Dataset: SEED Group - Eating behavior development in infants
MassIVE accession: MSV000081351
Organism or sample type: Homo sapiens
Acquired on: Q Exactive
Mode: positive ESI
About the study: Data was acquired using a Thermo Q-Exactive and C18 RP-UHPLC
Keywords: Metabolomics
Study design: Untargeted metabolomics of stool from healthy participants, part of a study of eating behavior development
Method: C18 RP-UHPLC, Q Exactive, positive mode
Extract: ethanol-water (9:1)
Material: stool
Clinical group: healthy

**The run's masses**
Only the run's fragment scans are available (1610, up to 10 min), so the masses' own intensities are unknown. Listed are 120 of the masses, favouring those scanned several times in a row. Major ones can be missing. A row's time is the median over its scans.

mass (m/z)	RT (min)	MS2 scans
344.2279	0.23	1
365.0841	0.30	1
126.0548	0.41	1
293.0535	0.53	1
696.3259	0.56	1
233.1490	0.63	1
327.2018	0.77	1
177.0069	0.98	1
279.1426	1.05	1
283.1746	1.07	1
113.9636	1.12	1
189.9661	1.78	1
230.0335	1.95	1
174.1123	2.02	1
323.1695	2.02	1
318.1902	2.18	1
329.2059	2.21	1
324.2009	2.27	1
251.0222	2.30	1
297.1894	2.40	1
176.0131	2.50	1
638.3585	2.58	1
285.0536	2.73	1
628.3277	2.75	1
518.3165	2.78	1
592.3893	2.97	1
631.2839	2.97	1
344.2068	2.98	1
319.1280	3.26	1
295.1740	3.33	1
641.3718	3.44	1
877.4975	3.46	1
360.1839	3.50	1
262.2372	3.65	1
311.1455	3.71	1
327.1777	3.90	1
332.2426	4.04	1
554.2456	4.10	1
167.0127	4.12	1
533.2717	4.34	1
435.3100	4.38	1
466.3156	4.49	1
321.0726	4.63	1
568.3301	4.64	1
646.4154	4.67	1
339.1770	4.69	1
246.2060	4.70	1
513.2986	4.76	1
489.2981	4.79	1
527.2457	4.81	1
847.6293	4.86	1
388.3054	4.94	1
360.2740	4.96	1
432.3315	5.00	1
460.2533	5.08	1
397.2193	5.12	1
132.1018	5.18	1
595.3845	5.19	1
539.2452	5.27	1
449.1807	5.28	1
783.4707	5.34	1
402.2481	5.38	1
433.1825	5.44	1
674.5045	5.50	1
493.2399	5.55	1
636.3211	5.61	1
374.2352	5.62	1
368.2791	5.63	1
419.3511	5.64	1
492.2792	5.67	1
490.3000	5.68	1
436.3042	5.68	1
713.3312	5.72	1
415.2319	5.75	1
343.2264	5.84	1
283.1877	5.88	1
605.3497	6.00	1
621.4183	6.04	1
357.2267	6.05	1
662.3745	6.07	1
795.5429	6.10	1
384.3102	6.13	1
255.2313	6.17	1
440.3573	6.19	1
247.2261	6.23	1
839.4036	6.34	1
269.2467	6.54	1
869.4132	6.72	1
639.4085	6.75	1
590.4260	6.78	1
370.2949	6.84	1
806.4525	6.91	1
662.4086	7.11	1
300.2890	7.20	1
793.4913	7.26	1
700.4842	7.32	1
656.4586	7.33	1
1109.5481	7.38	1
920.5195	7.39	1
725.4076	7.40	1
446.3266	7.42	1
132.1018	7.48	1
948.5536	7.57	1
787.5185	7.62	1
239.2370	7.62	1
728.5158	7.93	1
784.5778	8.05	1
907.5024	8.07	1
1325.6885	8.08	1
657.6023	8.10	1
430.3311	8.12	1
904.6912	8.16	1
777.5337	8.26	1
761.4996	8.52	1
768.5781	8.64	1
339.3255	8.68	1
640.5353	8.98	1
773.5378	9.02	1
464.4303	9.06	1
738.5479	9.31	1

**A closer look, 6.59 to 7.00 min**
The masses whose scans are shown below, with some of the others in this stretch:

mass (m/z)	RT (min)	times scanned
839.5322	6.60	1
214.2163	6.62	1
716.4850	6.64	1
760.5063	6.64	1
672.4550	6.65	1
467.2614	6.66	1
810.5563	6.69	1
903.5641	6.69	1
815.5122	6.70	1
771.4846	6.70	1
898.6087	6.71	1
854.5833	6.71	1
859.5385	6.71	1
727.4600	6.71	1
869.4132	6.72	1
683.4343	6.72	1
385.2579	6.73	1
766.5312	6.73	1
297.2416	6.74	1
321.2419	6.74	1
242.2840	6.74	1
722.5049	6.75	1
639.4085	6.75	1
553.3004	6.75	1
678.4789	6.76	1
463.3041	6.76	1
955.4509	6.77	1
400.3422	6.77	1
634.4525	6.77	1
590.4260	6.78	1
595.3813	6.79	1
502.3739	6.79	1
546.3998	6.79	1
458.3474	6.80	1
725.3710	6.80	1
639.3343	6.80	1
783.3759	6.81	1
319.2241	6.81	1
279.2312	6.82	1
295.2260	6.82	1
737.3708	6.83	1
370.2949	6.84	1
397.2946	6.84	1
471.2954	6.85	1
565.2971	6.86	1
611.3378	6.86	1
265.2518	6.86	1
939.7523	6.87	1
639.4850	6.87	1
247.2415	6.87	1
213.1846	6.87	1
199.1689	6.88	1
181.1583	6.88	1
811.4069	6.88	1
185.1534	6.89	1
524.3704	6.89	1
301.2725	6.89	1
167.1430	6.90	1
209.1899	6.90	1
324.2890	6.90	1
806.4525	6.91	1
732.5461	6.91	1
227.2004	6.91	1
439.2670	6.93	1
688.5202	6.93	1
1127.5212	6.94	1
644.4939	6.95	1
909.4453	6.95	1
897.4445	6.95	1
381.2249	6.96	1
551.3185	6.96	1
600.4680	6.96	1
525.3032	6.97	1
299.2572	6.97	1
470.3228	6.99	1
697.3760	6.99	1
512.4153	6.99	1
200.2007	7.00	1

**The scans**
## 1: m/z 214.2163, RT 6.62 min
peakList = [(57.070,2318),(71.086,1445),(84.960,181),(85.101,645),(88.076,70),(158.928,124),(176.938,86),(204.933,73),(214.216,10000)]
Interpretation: Ion formula C13H28NO+; adduct and structure open.
Peaks:
- m/z 214.216 C13H28NO+ precursor
- m/z 85.101 C6H13+
- m/z 71.086 C5H11+
- m/z 57.070 C4H9+

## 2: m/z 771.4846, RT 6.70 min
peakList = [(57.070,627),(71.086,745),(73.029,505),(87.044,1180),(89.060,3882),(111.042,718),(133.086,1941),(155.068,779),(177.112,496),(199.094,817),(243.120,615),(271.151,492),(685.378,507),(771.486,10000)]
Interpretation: Likely formula C39H72O13 ([M+Na]+, ion C39H72NaO13+).
Candidates for C39H72O13 [M+Na]+, with the chance of each:
- CCCCCCC(C)(C)c1ccc(OCCOCCOCCOCCOCCOCCOCCOCCOCCOCCOCCOCCO)cc1, p=0.14
- CCCCCCCCCc1ccc(OCCOCCOCCOCCOCCOCCOCCOCCOCCOCCOCCOCCO)cc1, p=0.11
- not listed, p=0.75
Peaks:
- m/z 771.486 C39H72NaO13+ precursor
- m/z 685.378 C33H58NaO13+
- m/z 271.151 C12H24NaO5+
- m/z 243.120 C10H20NaO5+
- m/z 199.094 C8H16NaO4+
- m/z 177.112 C8H17O4+
- m/z 155.068 C6H12NaO3+
- m/z 111.042 C4H8NaO2+
- m/z 89.060 C4H9O2+
- m/z 87.044 C4H7O2+
- m/z 73.029 C3H5O2+
- m/z 71.086 C5H11+
- m/z 57.070 C4H9+

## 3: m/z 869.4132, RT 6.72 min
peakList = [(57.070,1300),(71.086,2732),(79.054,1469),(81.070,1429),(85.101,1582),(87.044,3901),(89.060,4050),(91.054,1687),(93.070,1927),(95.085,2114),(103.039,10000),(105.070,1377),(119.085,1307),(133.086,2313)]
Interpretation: By mass alone: 119.085 C9H11+, 105.070 C8H9+, 103.039 C4H7O3+, 95.085 C7H11+, 93.070 C7H9+, 91.054 C7H7+, 89.060 C4H9O2+, 87.044 C4H7O2+, 85.101 C6H13+, 81.070 C6H9+, 79.054 C6H7+, 71.086 C5H11+, 57.070 C4H9+. Often a marker: 91.054 (benzyl or tropylium), 89.060 (polyethylene glycol unit); isomers are possible.

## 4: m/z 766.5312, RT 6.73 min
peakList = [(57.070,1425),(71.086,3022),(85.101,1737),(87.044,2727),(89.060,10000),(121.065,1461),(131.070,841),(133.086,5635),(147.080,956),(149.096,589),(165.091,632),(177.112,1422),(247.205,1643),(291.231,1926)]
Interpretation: Elutes with scan 2, and the two masses fit one molecule, C39H72O13, as [M+Na]+ there and [M+NH4]+ here. [M+NH4]+ of C39H72O13; a weak lead is CCCCCCCCCc1ccc(OCCOCCOCCOCCOCCOCCOCCOCCOCCOCCOCCOCCO)cc1 or something close to it.
Candidates for C39H72O13 [M+NH4]+, with the chance of each:
- CCCCCCCCCc1ccc(OCCOCCOCCOCCOCCOCCOCCOCCOCCOCCOCCOCCO)cc1, p=0.33
- CCCCCCC(C)(C)c1ccc(OCCOCCOCCOCCOCCOCCOCCOCCOCCOCCOCCOCCO)cc1, p=0.04
- not listed, p=0.63
Peaks:
- m/z 291.231 C19H31O2+
- m/z 247.205 C17H27O+
- m/z 177.112 C8H17O4+
- m/z 165.091 C10H13O2+
- m/z 149.096 C10H13O+
- m/z 147.080 C10H11O+
- m/z 131.070 C6H11O3+
- m/z 121.065 C8H9O+
- m/z 89.060 C4H9O2+
- m/z 87.044 C4H7O2+
- m/z 85.101 C6H13+
- m/z 71.086 C5H11+
- m/z 57.070 C4H9+

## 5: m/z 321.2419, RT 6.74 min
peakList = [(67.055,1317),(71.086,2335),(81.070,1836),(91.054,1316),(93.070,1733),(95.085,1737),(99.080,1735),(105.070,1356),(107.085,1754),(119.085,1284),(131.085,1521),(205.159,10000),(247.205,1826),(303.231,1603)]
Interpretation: Likely formula C20H32O3 ([M+H]+, ion C20H33O3+).
Peaks:
- m/z 303.231 C20H31O2+
- m/z 247.205 C17H27O+
- m/z 205.159 C14H21O+
- m/z 131.085 C10H11+
- m/z 119.085 C9H11+
- m/z 107.085 C8H11+
- m/z 105.070 C8H9+
- m/z 99.080 C6H11O+
- m/z 95.085 C7H11+
- m/z 93.070 C7H9+
- m/z 91.054 C7H7+
- m/z 81.070 C6H9+
- m/z 71.086 C5H11+
- m/z 67.055 C5H7+

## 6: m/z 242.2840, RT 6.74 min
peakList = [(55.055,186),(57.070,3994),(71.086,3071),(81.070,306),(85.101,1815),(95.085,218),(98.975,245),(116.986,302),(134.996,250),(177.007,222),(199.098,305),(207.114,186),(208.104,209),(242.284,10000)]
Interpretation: Ion formula C16H36N+; adduct and structure open. Likely class: Organonitrogen compounds.
Peaks:
- m/z 242.284 C16H36N+ precursor
- m/z 85.101 C6H13+
- m/z 71.086 C5H11+
- m/z 57.070 C4H9+
- m/z 55.055 C4H7+

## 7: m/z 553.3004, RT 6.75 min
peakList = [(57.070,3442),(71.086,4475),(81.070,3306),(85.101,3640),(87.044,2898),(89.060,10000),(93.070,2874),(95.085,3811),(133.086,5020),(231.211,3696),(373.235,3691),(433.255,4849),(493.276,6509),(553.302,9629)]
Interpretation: By mass alone: 95.085 C7H11+, 93.070 C7H9+, 89.060 C4H9O2+, 87.044 C4H7O2+, 85.101 C6H13+, 81.070 C6H9+, 71.086 C5H11+, 57.070 C4H9+. Often a marker: 89.060 (polyethylene glycol unit); isomers are possible.

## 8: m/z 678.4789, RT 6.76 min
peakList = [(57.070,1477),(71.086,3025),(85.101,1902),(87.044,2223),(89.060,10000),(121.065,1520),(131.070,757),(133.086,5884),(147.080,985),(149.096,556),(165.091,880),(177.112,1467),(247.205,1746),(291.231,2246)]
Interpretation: [M+NH4]+ of C35H64O11; a weak lead is CCCCCCCCCc1ccc(OCCOCCOCCOCCOCCOCCOCCOCCOCCOCCO)cc1 or something close to it. Likely class: Phenol ethers.
Candidates for C35H64O11 [M+NH4]+, with the chance of each:
- CCCCCCCCCc1ccc(OCCOCCOCCOCCOCCOCCOCCOCCOCCOCCO)cc1, p=0.18
- CCCCCCC(C)(C)c1ccc(OCCOCCOCCOCCOCCOCCOCCOCCOCCOCCO)cc1, p=0.14
- CC(C)CC(C)CC(C)c1ccc(OCCOCCOCCOCCOCCOCCOCCOCCOCCOCCO)cc1, p=0.06
- not listed, p=0.62
Peaks:
- m/z 291.231 C19H31O2+
- m/z 247.205 C17H27O+
- m/z 177.112 C8H17O4+
- m/z 165.091 C10H13O2+
- m/z 149.096 C10H13O+
- m/z 147.080 C10H11O+
- m/z 131.070 C6H11O3+
- m/z 121.065 C8H9O+
- m/z 89.060 C4H9O2+
- m/z 87.044 C4H7O2+
- m/z 85.101 C6H13+
- m/z 71.086 C5H11+
- m/z 57.070 C4H9+

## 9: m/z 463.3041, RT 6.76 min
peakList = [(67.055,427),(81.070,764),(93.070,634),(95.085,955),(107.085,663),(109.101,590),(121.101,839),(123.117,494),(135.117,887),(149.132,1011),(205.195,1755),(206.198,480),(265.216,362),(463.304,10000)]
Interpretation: Ranked ion formulas (unconfirmed): C27H43O6+ 0.74. If C27H43O6+: fragments: 265.216 C17H29O2+, 205.195 C15H25+, 149.132 C11H17+, 135.117 C10H15+, 123.117 C9H15+, 109.101 C8H13+, 107.085 C8H11+, 95.085 C7H11+, 93.070 C7H9+, 81.070 C6H9+, 67.055 C5H7+.

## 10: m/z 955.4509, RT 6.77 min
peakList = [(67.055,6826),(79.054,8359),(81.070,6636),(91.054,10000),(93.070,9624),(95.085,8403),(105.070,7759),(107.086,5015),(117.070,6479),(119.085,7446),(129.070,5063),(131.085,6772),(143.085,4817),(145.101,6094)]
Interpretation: By mass alone: 145.101 C11H13+, 143.085 C11H11+, 131.085 C10H11+, 129.070 C10H9+, 119.085 C9H11+, 117.070 C9H9+, 107.086 C8H11+, 105.070 C8H9+, 95.085 C7H11+, 93.070 C7H9+, 91.054 C7H7+, 81.070 C6H9+, 79.054 C6H7+, 67.055 C5H7+. Often a marker: 91.054 (benzyl or tropylium); isomers are possible.

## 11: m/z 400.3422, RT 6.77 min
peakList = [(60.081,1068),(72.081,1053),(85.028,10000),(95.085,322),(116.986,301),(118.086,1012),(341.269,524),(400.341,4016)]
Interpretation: Lipid: CAR 16:0 (C23H45NO4, [M+H]+). The spectrum gives chain length, not branching or attachment site.
Peaks:
- m/z 400.341 C23H46NO4+ precursor
- m/z 341.269 C20H37O4+
- m/z 118.086 C5H12NO2+
- m/z 85.028 C4H5O2+
- m/z 72.081 C4H10N+
- m/z 60.081 C3H10N+

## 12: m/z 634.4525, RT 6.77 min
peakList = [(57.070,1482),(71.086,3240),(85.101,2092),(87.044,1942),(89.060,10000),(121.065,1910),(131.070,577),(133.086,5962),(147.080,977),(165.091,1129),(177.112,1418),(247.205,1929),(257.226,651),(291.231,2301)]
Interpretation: Putatively Nonoxynol-9 (C33H60O10, [M+NH4]+): CCCCCCCCCc1ccc(OCCOCCOCCOCCOCCOCCOCCOCCOCCO)cc1. Belongs to Benzenoids / Phenol ethers.
Peaks:
- m/z 291.231 C19H31O2+ (*CCOCCOc1ccc(CCCCCCCCC)cc1)
- m/z 247.205 C17H27O+ (*CCOc1ccc(CCCCCCCCC)cc1)
- m/z 177.112 C8H17O4+ (*CCOCCOCCOCCO)
- m/z 165.091 C10H13O2+
- m/z 147.080 C10H11O+
- m/z 131.070 C6H11O3+
- m/z 121.065 C8H9O+
- m/z 89.060 C4H9O2+ (*CCOCCO)
- m/z 87.044 C4H7O2+
- m/z 85.101 C6H13+ (*CCCCCC)
- m/z 71.086 C5H11+ (*CCCCC)
- m/z 57.070 C4H9+ (*CCCC)

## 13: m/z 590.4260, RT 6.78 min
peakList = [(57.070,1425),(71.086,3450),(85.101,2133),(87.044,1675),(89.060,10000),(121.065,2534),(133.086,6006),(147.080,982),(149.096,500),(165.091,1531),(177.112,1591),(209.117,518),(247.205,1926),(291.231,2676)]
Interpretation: [M+NH4]+ of C31H56O9; a weak lead is CCCCCCCCCc1ccc(OCCOCCOCCOCCOCCOCCOCCOCCO)cc1 or something close to it. Likely class: Phenol ethers.
Candidates for C31H56O9 [M+NH4]+, with the chance of each:
- CCCCCCCCCc1ccc(OCCOCCOCCOCCOCCOCCOCCOCCO)cc1, p=0.30
- CCCCCCC(C)(C)c1ccc(OCCOCCOCCOCCOCCOCCOCCOCCO)cc1, p=0.20
- not listed, p=0.50
Peaks:
- m/z 291.231 C19H31O2+
- m/z 247.205 C17H27O+
- m/z 209.117 C12H17O3+
- m/z 165.091 C10H13O2+
- m/z 149.096 C10H13O+
- m/z 147.080 C10H11O+
- m/z 121.065 C8H9O+
- m/z 87.044 C4H7O2+
- m/z 85.101 C6H13+
- m/z 71.086 C5H11+
- m/z 57.070 C4H9+

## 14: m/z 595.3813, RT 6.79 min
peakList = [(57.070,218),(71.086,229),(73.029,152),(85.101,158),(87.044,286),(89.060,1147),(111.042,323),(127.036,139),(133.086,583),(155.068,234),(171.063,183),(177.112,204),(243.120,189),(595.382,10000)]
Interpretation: Comes out with scan 13, and together they fit one molecule, C31H56O9, as [M+NH4]+ there and [M+Na]+ here. So this ion is probably C31H56NaO9+.
Candidates for C31H56O9 [M+Na]+, with the chance of each:
- CCCCCCC(C)(C)c1ccc(OCCOCCOCCOCCOCCOCCOCCOCCO)cc1, p=0.20
- CCCCCCCCCc1ccc(OCCOCCOCCOCCOCCOCCOCCOCCO)cc1, p=0.07
- not listed, p=0.73
Peaks:
- m/z 595.382 C31H56NaO9+ precursor
- m/z 243.120 C10H20NaO5+
- m/z 171.063 C6H12NaO4+
- m/z 155.068 C6H12NaO3+
- m/z 127.036 C4H8NaO3+
- m/z 111.042 C4H8NaO2+
- m/z 87.044 C4H7O2+
- m/z 85.101 C6H13+
- m/z 73.029 C3H5O2+
- m/z 71.086 C5H11+
- m/z 57.070 C4H9+

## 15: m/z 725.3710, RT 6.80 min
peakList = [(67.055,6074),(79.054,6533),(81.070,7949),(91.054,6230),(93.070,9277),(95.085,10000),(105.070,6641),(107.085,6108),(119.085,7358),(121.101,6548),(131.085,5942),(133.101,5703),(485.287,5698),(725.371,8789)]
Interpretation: Best formula C37H56O14 as [M+H]+; not identified further.
Peaks:
- m/z 725.371 C37H57O14+ precursor
- m/z 485.287 C29H41O6+
- m/z 131.085 C10H11+
- m/z 119.085 C9H11+
- m/z 107.085 C8H11+
- m/z 105.070 C8H9+
- m/z 95.085 C7H11+
- m/z 93.070 C7H9+
- m/z 91.054 C7H7+
- m/z 81.070 C6H9+
- m/z 79.054 C6H7+
- m/z 67.055 C5H7+

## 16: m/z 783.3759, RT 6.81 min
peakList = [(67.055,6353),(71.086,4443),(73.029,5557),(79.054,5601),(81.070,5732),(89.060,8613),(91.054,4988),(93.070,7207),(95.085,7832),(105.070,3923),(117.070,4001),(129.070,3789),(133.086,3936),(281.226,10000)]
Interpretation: By mass alone: 129.070 C10H9+, 117.070 C9H9+, 105.070 C8H9+, 95.085 C7H11+, 93.070 C7H9+, 91.054 C7H7+, 89.060 C4H9O2+, 81.070 C6H9+, 79.054 C6H7+, 73.029 C3H5O2+, 71.086 C5H11+, 67.055 C5H7+. Often a marker: 91.054 (benzyl or tropylium), 89.060 (polyethylene glycol unit); isomers are possible.

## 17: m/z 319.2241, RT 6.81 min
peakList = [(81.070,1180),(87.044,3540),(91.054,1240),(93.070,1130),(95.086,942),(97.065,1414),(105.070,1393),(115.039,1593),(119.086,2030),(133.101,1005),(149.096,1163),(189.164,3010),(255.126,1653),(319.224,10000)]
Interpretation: By mass alone: 119.086 C9H11+, 115.039 C5H7O3+, 105.070 C8H9+, 97.065 C6H9O+, 95.086 C7H11+, 93.070 C7H9+, 91.054 C7H7+, 87.044 C4H7O2+, 81.070 C6H9+. Often a marker: 91.054 (benzyl or tropylium); isomers are possible. Ranked ion formulas (unconfirmed): C18H32NaO3+ 0.15.

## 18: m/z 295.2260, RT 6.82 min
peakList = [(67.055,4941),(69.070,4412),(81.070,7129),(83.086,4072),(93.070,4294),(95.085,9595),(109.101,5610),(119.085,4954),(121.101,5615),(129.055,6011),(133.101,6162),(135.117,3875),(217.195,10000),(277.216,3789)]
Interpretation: Ion formula C18H31O3+; adduct and structure open.
Peaks:
- m/z 277.216 C18H29O2+
- m/z 217.195 C16H25+
- m/z 135.117 C10H15+
- m/z 129.055 C6H9O3+
- m/z 119.085 C9H11+
- m/z 109.101 C8H13+
- m/z 95.085 C7H11+
- m/z 93.070 C7H9+
- m/z 83.086 C6H11+
- m/z 81.070 C6H9+
- m/z 69.070 C5H9+
- m/z 67.055 C5H7+

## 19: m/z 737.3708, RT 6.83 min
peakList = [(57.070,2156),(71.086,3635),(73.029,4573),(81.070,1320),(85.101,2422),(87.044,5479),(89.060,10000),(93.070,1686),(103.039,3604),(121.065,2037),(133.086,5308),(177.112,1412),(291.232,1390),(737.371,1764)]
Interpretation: By mass alone: 121.065 C8H9O+, 103.039 C4H7O3+, 93.070 C7H9+, 89.060 C4H9O2+, 87.044 C4H7O2+, 85.101 C6H13+, 81.070 C6H9+, 73.029 C3H5O2+, 71.086 C5H11+, 57.070 C4H9+. Often a marker: 89.060 (polyethylene glycol unit); isomers are possible. Ranked ion formulas (unconfirmed): C38H57O14+ 0.26; C33H57N2O16+ 0.12.

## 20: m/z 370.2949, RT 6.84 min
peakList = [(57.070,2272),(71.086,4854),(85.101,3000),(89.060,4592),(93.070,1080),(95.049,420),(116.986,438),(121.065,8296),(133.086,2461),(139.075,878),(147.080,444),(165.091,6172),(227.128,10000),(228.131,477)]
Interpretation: Likely formula C21H36O4 ([M+NH4]+, ion C21H40NO4+). Likely class: Phenol ethers.
Candidates for C21H36O4 [M+NH4]+, with the chance of each:
- CCCCCCC(C)(C)c1ccc(OCCOCCOCCO)cc1, p=0.29
- not listed, p=0.71
Peaks:
- m/z 227.128 C12H19O4+
- m/z 165.091 C10H13O2+
- m/z 147.080 C10H11O+
- m/z 139.075 C8H11O2+
- m/z 121.065 C8H9O+
- m/z 95.049 C6H7O+
- m/z 93.070 C7H9+
- m/z 85.101 C6H13+
- m/z 71.086 C5H11+
- m/z 57.070 C4H9+

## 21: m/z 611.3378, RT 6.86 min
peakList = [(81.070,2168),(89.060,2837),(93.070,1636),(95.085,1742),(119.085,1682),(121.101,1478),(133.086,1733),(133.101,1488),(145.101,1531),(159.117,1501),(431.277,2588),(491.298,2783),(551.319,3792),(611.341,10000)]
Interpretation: Losses from the precursor: C2H4O2 to 551.319, C6H12O6 to 431.277. By mass alone: 159.117 C12H15+, 145.101 C11H13+, 119.085 C9H11+, 95.085 C7H11+, 93.070 C7H9+, 89.060 C4H9O2+, 81.070 C6H9+. Often a marker: 89.060 (polyethylene glycol unit); isomers are possible. Ranked ion formulas (unconfirmed): C27H51N2O13+ 0.18.

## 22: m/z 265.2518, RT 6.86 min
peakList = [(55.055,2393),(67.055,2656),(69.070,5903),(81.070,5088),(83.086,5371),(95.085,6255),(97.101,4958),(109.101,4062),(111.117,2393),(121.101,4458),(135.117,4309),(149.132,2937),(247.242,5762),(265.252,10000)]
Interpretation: Ion formula C18H33O+; adduct and structure open. Likely class: Fatty Acyls.
Peaks:
- m/z 265.252 C18H33O+ precursor
- m/z 247.242 C18H31+
- m/z 149.132 C11H17+
- m/z 135.117 C10H15+
- m/z 111.117 C8H15+
- m/z 109.101 C8H13+
- m/z 97.101 C7H13+
- m/z 95.085 C7H11+
- m/z 83.086 C6H11+
- m/z 81.070 C6H9+
- m/z 69.070 C5H9+
- m/z 67.055 C5H7+
- m/z 55.055 C4H7+

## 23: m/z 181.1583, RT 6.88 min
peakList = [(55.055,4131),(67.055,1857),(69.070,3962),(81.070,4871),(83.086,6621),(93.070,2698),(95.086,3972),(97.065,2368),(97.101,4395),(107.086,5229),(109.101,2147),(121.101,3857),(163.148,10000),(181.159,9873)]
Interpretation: Ion formula C12H21O+; adduct and structure open.
Peaks:
- m/z 181.159 C12H21O+ precursor
- m/z 163.148 C12H19+
- m/z 109.101 C8H13+
- m/z 107.086 C8H11+
- m/z 97.101 C7H13+
- m/z 97.065 C6H9O+
- m/z 95.086 C7H11+
- m/z 93.070 C7H9+
- m/z 83.086 C6H11+
- m/z 81.070 C6H9+
- m/z 69.070 C5H9+
- m/z 67.055 C5H7+
- m/z 55.055 C4H7+

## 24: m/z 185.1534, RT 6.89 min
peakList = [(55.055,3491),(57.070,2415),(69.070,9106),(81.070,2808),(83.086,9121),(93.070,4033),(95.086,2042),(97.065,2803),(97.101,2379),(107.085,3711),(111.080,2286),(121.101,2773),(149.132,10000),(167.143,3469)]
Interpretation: Likely delta-Undecalactone, CCCCCCC1CCCC(=O)O1 or a close isomer (C11H20O2, [M+H]+).
Candidates, with the chance of each:
- delta-Undecalactone, CCCCCCC1CCCC(=O)O1 as [M+H]+, p=0.31
- 11-hydroxyundecanoic acid, O=C(O)CCCCCCCCCCO as [M+H-H2O]+, p=0.06
- CCCCCCC1(C)CCC(=O)O1 as [M+H]+, p=0.04
- not listed, p=0.59
Peaks:
- m/z 167.143 C11H19O+
- m/z 149.132 C11H17+
- m/z 111.080 C7H11O+
- m/z 107.085 C8H11+
- m/z 97.101 C7H13+
- m/z 97.065 C6H9O+
- m/z 95.086 C7H11+
- m/z 93.070 C7H9+
- m/z 83.086 C6H11+
- m/z 81.070 C6H9+
- m/z 69.070 C5H9+
- m/z 57.070 C4H9+
- m/z 55.055 C4H7+

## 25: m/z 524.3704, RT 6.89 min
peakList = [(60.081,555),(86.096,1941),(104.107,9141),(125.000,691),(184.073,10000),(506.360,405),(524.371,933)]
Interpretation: Lipid: LPC 18:0 (C26H54NO7P, [M+H]+). Branching and the place of the chain on the backbone are not determined.
Peaks:
- m/z 524.371 C26H55NO7P+ precursor
- m/z 506.360 C26H53NO6P+
- m/z 184.073 C5H15NO4P+
- m/z 125.000 C2H6O4P+
- m/z 104.107 C5H14NO+
- m/z 86.096 C5H12N+
- m/z 60.081 C3H10N+

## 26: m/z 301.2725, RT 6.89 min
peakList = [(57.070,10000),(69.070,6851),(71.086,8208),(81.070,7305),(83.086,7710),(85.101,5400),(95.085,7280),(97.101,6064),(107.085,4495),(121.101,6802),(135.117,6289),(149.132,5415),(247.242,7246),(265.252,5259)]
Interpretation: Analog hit: 16-hydroxypalmitic acid | O=C(O)CCCCCCCCCCCCCCCO | [M+H]+ | delta +28.0313 | +C2H4. Formula C18H36O3, [M+H]+. Probably C2H4 more (chain two carbons longer, or two methyls); the site is not known.
Peaks:
- m/z 265.252 C18H33O+
- m/z 247.242 C18H31+
- m/z 149.132 C11H17+
- m/z 135.117 C10H15+
- m/z 107.085 C8H11+
- m/z 97.101 C7H13+
- m/z 95.085 C7H11+
- m/z 85.101 C6H13+
- m/z 83.086 C6H11+
- m/z 81.070 C6H9+
- m/z 71.086 C5H11+
- m/z 69.070 C5H9+
- m/z 57.070 C4H9+

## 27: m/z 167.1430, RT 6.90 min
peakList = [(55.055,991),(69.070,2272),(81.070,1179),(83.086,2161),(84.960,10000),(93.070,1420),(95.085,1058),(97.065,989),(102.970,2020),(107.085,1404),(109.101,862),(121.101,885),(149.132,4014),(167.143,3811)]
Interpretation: Comes out with scan 24, and the two masses fit one molecule, C11H20O2, as [M+H]+ there and [M+H-H2O]+ here. That would make the ion C11H19O+.
Peaks:
- m/z 167.143 C11H19O+ precursor
- m/z 149.132 C11H17+
- m/z 109.101 C8H13+
- m/z 107.085 C8H11+
- m/z 97.065 C6H9O+
- m/z 95.085 C7H11+
- m/z 93.070 C7H9+
- m/z 83.086 C6H11+
- m/z 81.070 C6H9+
- m/z 69.070 C5H9+
- m/z 55.055 C4H7+

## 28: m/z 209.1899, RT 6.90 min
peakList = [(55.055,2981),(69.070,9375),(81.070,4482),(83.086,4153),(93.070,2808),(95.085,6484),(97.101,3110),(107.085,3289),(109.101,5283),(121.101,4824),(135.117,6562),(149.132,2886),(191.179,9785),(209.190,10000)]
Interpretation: Ion formula C14H25O+; adduct and structure open. Likely class: Fatty Acyls.
Peaks:
- m/z 209.190 C14H25O+ precursor
- m/z 191.179 C14H23+
- m/z 149.132 C11H17+
- m/z 135.117 C10H15+
- m/z 109.101 C8H13+
- m/z 107.085 C8H11+
- m/z 97.101 C7H13+
- m/z 95.085 C7H11+
- m/z 93.070 C7H9+
- m/z 83.086 C6H11+
- m/z 81.070 C6H9+
- m/z 69.070 C5H9+
- m/z 55.055 C4H7+

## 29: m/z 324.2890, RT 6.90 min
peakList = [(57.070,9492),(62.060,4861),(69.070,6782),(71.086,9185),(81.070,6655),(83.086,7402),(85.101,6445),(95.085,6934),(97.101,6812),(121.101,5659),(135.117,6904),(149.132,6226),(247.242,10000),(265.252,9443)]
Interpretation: NAE 18:2, C20H37NO2, [M+H]+; N-acylethanolamine by its class-specific fragments.
Peaks:
- m/z 265.252 C18H33O+
- m/z 247.242 C18H31+
- m/z 149.132 C11H17+
- m/z 135.117 C10H15+
- m/z 97.101 C7H13+
- m/z 95.085 C7H11+
- m/z 85.101 C6H13+
- m/z 83.086 C6H11+
- m/z 81.070 C6H9+
- m/z 71.086 C5H11+
- m/z 69.070 C5H9+
- m/z 62.060 C2H8NO+
- m/z 57.070 C4H9+

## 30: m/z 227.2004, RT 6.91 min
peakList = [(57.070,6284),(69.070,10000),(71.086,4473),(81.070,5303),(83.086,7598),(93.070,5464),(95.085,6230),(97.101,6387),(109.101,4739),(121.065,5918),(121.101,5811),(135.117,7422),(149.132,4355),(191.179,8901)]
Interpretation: Ion formula C14H27O2+; adduct and structure open.
Peaks:
- m/z 191.179 C14H23+
- m/z 149.132 C11H17+
- m/z 109.101 C8H13+
- m/z 97.101 C7H13+
- m/z 95.085 C7H11+
- m/z 93.070 C7H9+
- m/z 83.086 C6H11+
- m/z 81.070 C6H9+
- m/z 71.086 C5H11+
- m/z 69.070 C5H9+
- m/z 57.070 C4H9+

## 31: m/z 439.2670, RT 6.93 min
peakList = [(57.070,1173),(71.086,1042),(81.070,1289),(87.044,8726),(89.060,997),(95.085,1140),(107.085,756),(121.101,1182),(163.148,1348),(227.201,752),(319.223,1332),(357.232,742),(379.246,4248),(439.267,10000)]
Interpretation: Likely formula C22H40O7 ([M+Na]+, ion C22H40NaO7+).
Peaks:
- m/z 439.267 C22H40NaO7+ precursor
- m/z 379.246 C20H36NaO5+
- m/z 319.223 C18H32NaO3+
- m/z 227.201 C14H27O2+
- m/z 163.148 C12H19+
- m/z 107.085 C8H11+
- m/z 95.085 C7H11+
- m/z 89.060 C4H9O2+
- m/z 87.044 C4H7O2+
- m/z 81.070 C6H9+
- m/z 71.086 C5H11+
- m/z 57.070 C4H9+

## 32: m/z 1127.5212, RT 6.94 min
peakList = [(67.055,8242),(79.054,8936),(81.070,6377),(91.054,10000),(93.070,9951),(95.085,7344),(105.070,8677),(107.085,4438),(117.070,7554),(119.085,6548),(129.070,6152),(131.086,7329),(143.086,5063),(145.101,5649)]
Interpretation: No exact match. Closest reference: isoescin Ib, CC=C(C)C(=O)OC1C(O)C2(COC(C)=O)C(O)CC3(C)C(=CCC4C5(C)CCC(OC6OC(C(=O)O)C(OC7OC(CO)C(O)C(O)C7O)C(O)C6OC6OC(CO)C(O)C(O)C6O)C(C)(CO)C5CCC43C)C2CC1(C)C ([M+H]+ 1131.5582), shifted by -4.0313 (-H4). Ion C55H83O24+, neutral C55H82O24. The scaffold is a hypothesis.
Peaks:
- m/z 145.101 C11H13+
- m/z 143.086 C11H11+
- m/z 131.086 C10H11+
- m/z 129.070 C10H9+
- m/z 119.085 C9H11+
- m/z 117.070 C9H9+
- m/z 107.085 C8H11+
- m/z 105.070 C8H9+
- m/z 95.085 C7H11+
- m/z 93.070 C7H9+
- m/z 91.054 C7H7+
- m/z 81.070 C6H9+
- m/z 79.054 C6H7+
- m/z 67.055 C5H7+

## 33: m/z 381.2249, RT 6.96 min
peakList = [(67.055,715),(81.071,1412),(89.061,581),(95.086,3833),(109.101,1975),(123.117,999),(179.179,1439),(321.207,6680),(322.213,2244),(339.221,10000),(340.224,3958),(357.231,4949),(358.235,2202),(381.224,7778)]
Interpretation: Likely formula C19H34O6 ([M+Na]+, ion C19H34NaO6+). A better scan would help confirm this.
Candidates for C19H34O6 [M+Na]+, with the chance of each:
- CCCCCCCCCCC(OC(C)=O)C(COC(C)=O)OC(C)=O (in silico), p=0.09
- (8,10-diacetyloxy-5,7,9-trimethyldecyl) acetate, CC(=O)OCCCCC(C)CC(C)C(OC(C)=O)C(C)COC(C)=O, p=0.06
- 2,2-bis(acetyloxymethyl)undecyl acetate, CCCCCCCCCC(COC(C)=O)(COC(C)=O)COC(C)=O, p=0.03
- not listed, p=0.82
Peaks:
- m/z 381.224 C19H34NaO6+ precursor
- m/z 321.207 C19H29O4+
- m/z 179.179 C13H23+
- m/z 123.117 C9H15+
- m/z 109.101 C8H13+
- m/z 95.086 C7H11+
- m/z 89.061 C4H9O2+

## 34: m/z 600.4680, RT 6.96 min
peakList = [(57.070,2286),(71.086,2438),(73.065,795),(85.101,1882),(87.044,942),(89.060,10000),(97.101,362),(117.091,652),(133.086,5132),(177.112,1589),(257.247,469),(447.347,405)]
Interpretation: Polidocanol, C30H62O10, [M+NH4]+, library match (level 2). SMILES C(CCCCCCC)CCCCOCCOCCOCCOCCOCCOCCOCCOCCOCCO Branching and double-bond position are not determined by this spectrum. Class: Organic oxygen compounds / Organooxygen compounds.
Peaks:
- m/z 257.247 C16H33O2+
- m/z 177.112 C8H17O4+
- m/z 117.091 C6H13O2+
- m/z 97.101 C7H13+
- m/z 89.060 C4H9O2+
- m/z 87.044 C4H7O2+
- m/z 85.101 C6H13+
- m/z 73.065 C4H9O+
- m/z 71.086 C5H11+
- m/z 57.070 C4H9+

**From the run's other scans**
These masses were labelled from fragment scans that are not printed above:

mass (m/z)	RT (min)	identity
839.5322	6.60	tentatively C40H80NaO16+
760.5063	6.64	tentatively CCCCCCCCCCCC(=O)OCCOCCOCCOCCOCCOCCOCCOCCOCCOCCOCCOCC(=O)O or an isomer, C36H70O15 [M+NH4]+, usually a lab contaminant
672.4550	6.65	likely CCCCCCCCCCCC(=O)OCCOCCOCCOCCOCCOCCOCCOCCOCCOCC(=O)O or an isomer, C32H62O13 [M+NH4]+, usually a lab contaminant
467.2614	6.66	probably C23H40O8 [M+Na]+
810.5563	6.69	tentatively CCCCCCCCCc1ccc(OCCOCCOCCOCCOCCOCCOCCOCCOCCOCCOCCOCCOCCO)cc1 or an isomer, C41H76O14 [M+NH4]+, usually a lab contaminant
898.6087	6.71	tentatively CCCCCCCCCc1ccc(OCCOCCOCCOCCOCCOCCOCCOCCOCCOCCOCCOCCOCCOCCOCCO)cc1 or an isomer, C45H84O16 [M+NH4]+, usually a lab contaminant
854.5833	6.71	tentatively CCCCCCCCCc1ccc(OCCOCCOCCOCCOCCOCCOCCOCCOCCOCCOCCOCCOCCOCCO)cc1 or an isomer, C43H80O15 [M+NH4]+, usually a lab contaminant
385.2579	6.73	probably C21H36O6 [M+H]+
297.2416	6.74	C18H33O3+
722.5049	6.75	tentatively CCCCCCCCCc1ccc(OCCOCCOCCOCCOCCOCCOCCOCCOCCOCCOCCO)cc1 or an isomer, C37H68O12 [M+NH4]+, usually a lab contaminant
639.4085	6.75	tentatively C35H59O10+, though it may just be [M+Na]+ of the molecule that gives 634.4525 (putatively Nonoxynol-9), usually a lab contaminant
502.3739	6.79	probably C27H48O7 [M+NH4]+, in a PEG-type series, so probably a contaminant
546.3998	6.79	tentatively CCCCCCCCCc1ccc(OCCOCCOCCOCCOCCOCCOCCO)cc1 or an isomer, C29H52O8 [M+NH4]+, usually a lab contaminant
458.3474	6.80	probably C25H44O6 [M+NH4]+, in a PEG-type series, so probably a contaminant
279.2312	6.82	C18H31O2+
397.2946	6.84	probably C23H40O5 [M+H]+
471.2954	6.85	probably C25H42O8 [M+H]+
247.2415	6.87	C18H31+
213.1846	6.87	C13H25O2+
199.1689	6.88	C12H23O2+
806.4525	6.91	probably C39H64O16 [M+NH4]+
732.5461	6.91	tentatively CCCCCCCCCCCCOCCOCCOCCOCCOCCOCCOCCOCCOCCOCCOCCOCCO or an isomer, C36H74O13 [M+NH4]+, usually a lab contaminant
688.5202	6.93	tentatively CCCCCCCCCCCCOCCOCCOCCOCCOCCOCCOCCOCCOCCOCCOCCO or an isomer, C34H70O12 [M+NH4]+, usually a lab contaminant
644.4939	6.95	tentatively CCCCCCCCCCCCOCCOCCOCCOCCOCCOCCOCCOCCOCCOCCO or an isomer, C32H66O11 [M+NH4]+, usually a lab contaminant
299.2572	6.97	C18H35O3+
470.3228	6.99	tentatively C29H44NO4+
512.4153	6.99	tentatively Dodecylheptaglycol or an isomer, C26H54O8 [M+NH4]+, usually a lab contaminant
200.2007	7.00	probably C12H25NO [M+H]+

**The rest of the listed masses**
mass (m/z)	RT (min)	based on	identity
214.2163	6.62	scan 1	C13H28NO+
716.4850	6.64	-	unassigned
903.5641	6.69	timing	probably [M+Na]+ of the molecule that gives 898.6087 (C45H84O16), usually a lab contaminant
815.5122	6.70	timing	probably [M+Na]+ of the molecule that gives 810.5563 (C41H76O14), usually a lab contaminant
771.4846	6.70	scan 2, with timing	probably [M+Na]+ of the molecule that gives 766.5312 (C39H72O13), usually a lab contaminant
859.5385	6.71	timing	probably [M+Na]+ of the molecule that gives 854.5833 (C43H80O15), usually a lab contaminant
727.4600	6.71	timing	probably [M+Na]+ of the molecule that gives 722.5049 (C37H68O12), usually a lab contaminant
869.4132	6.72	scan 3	unassigned
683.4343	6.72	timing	probably [M+Na]+ of the molecule that gives 678.4789 (C35H64O11), usually a lab contaminant
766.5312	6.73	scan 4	tentatively CCCCCCCCCc1ccc(OCCOCCOCCOCCOCCOCCOCCOCCOCCOCCOCCOCCO)cc1 or an isomer, C39H72O13 [M+NH4]+, usually a lab contaminant
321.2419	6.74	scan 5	probably C20H32O3 [M+H]+
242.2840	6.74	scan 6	C16H36N+
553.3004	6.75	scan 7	unassigned
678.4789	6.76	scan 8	tentatively CCCCCCCCCc1ccc(OCCOCCOCCOCCOCCOCCOCCOCCOCCOCCO)cc1 or an isomer, C35H64O11 [M+NH4]+, usually a lab contaminant
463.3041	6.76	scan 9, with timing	probably [M+Na]+ of the molecule that gives 458.3474 (C25H44O6), in a PEG-type series, so probably a contaminant
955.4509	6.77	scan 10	unassigned
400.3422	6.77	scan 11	CAR 16:0, C23H45NO4 [M+H]+
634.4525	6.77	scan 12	putatively Nonoxynol-9, C33H60O10 [M+NH4]+, usually a lab contaminant
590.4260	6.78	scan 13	tentatively CCCCCCCCCc1ccc(OCCOCCOCCOCCOCCOCCOCCOCCO)cc1 or an isomer, C31H56O9 [M+NH4]+, usually a lab contaminant
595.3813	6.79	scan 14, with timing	probably [M+Na]+ of the molecule that gives 590.4260 (tentatively CCCCCCCCCc1ccc(OCCOCCOCCOCCOCCOCCOCCOCCO)cc1 or an isomer), usually a lab contaminant
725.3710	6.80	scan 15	probably C37H56O14 [M+H]+
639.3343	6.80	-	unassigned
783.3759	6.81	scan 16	unassigned
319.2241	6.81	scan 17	unassigned
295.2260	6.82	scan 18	C18H31O3+
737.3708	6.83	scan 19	unassigned
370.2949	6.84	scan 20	probably C21H36O4 [M+NH4]+, in a PEG-type series, so probably a contaminant
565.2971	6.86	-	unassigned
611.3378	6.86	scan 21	unassigned
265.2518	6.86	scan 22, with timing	probably [M+H-2H2O]+ of the molecule that gives 301.2725 (C18H36O3)
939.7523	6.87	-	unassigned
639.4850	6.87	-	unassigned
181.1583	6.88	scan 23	C12H21O+
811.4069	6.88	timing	probably [M+Na]+ of the molecule that gives 806.4525 (C39H64O16)
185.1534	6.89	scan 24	likely delta-Undecalactone or an isomer, C11H20O2 [M+H]+
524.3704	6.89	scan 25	LPC 18:0, C26H54NO7P [M+H]+
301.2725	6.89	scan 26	probably C18H36O3 [M+H]+
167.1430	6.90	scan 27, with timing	probably [M+H-H2O]+ of the molecule that gives 185.1534 (likely delta-Undecalactone or an isomer)
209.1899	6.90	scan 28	C14H25O+
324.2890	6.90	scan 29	NAE 18:2, C20H37NO2 [M+H]+
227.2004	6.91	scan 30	C14H27O2+
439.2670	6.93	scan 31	probably C22H40O7 [M+Na]+
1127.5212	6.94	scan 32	probably C55H82O24 [M+H]+
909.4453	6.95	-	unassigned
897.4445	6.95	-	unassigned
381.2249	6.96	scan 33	probably C19H34O6 [M+Na]+
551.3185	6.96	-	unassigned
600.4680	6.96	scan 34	putatively Polidocanol or an isomer, C30H62O10 [M+NH4]+, usually a lab contaminant
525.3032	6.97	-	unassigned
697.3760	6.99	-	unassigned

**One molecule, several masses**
- At 6.69 min, 2 masses probably come from one molecule, tentatively CCCCCCCCCc1ccc(OCCOCCOCCOCCOCCOCCOCCOCCOCCOCCOCCOCCOCCO)cc1 or an isomer (C41H76O14), usually a lab contaminant: 810.5563 [M+NH4]+ and 815.5122 [M+Na]+.
- At 6.71 min, 2 masses probably come from one molecule, tentatively CCCCCCCCCc1ccc(OCCOCCOCCOCCOCCOCCOCCOCCOCCOCCOCCOCCOCCOCCOCCO)cc1 or an isomer (C45H84O16), usually a lab contaminant: 898.6087 [M+NH4]+ and 903.5641 [M+Na]+.
- At 6.71 min, 2 masses probably come from one molecule, tentatively CCCCCCCCCc1ccc(OCCOCCOCCOCCOCCOCCOCCOCCOCCOCCOCCOCCOCCOCCO)cc1 or an isomer (C43H80O15), usually a lab contaminant: 854.5833 [M+NH4]+ and 859.5385 [M+Na]+.
- At 6.73 min, 2 masses probably come from one molecule, tentatively CCCCCCCCCc1ccc(OCCOCCOCCOCCOCCOCCOCCOCCOCCOCCOCCOCCO)cc1 or an isomer (C39H72O13), usually a lab contaminant: 766.5312 [M+NH4]+ and 771.4846 [M+Na]+.
- At 6.75 min, 2 masses probably come from one molecule, tentatively CCCCCCCCCc1ccc(OCCOCCOCCOCCOCCOCCOCCOCCOCCOCCOCCO)cc1 or an isomer (C37H68O12), usually a lab contaminant: 722.5049 [M+NH4]+ and 727.4600 [M+Na]+.
- At 6.76 min, 2 masses probably come from one molecule, tentatively CCCCCCCCCc1ccc(OCCOCCOCCOCCOCCOCCOCCOCCOCCOCCO)cc1 or an isomer (C35H64O11), usually a lab contaminant: 678.4789 [M+NH4]+ and 683.4343 [M+Na]+.
- At 6.78 min, 2 masses probably come from one molecule, tentatively CCCCCCCCCc1ccc(OCCOCCOCCOCCOCCOCCOCCOCCO)cc1 or an isomer (C31H56O9), usually a lab contaminant: 590.4260 [M+NH4]+ and 595.3813 [M+Na]+.
- At 6.80 min, 2 masses probably come from one molecule, C25H44O6, in a PEG-type series, so probably a contaminant: 458.3474 [M+NH4]+ and 463.3041 [M+Na]+.
- At 6.89 min, 2 masses probably come from one molecule, likely delta-Undecalactone or an isomer (C11H20O2): 185.1534 [M+H]+ and 167.1430 [M+H-H2O]+.
- At 6.89 min, 2 masses probably come from one molecule, C18H36O3: 301.2725 [M+H]+ and 265.2518 [M+H-2H2O]+.
- At 6.91 min, 2 masses probably come from one molecule, C39H64O16: 806.4525 [M+NH4]+ and 811.4069 [M+Na]+.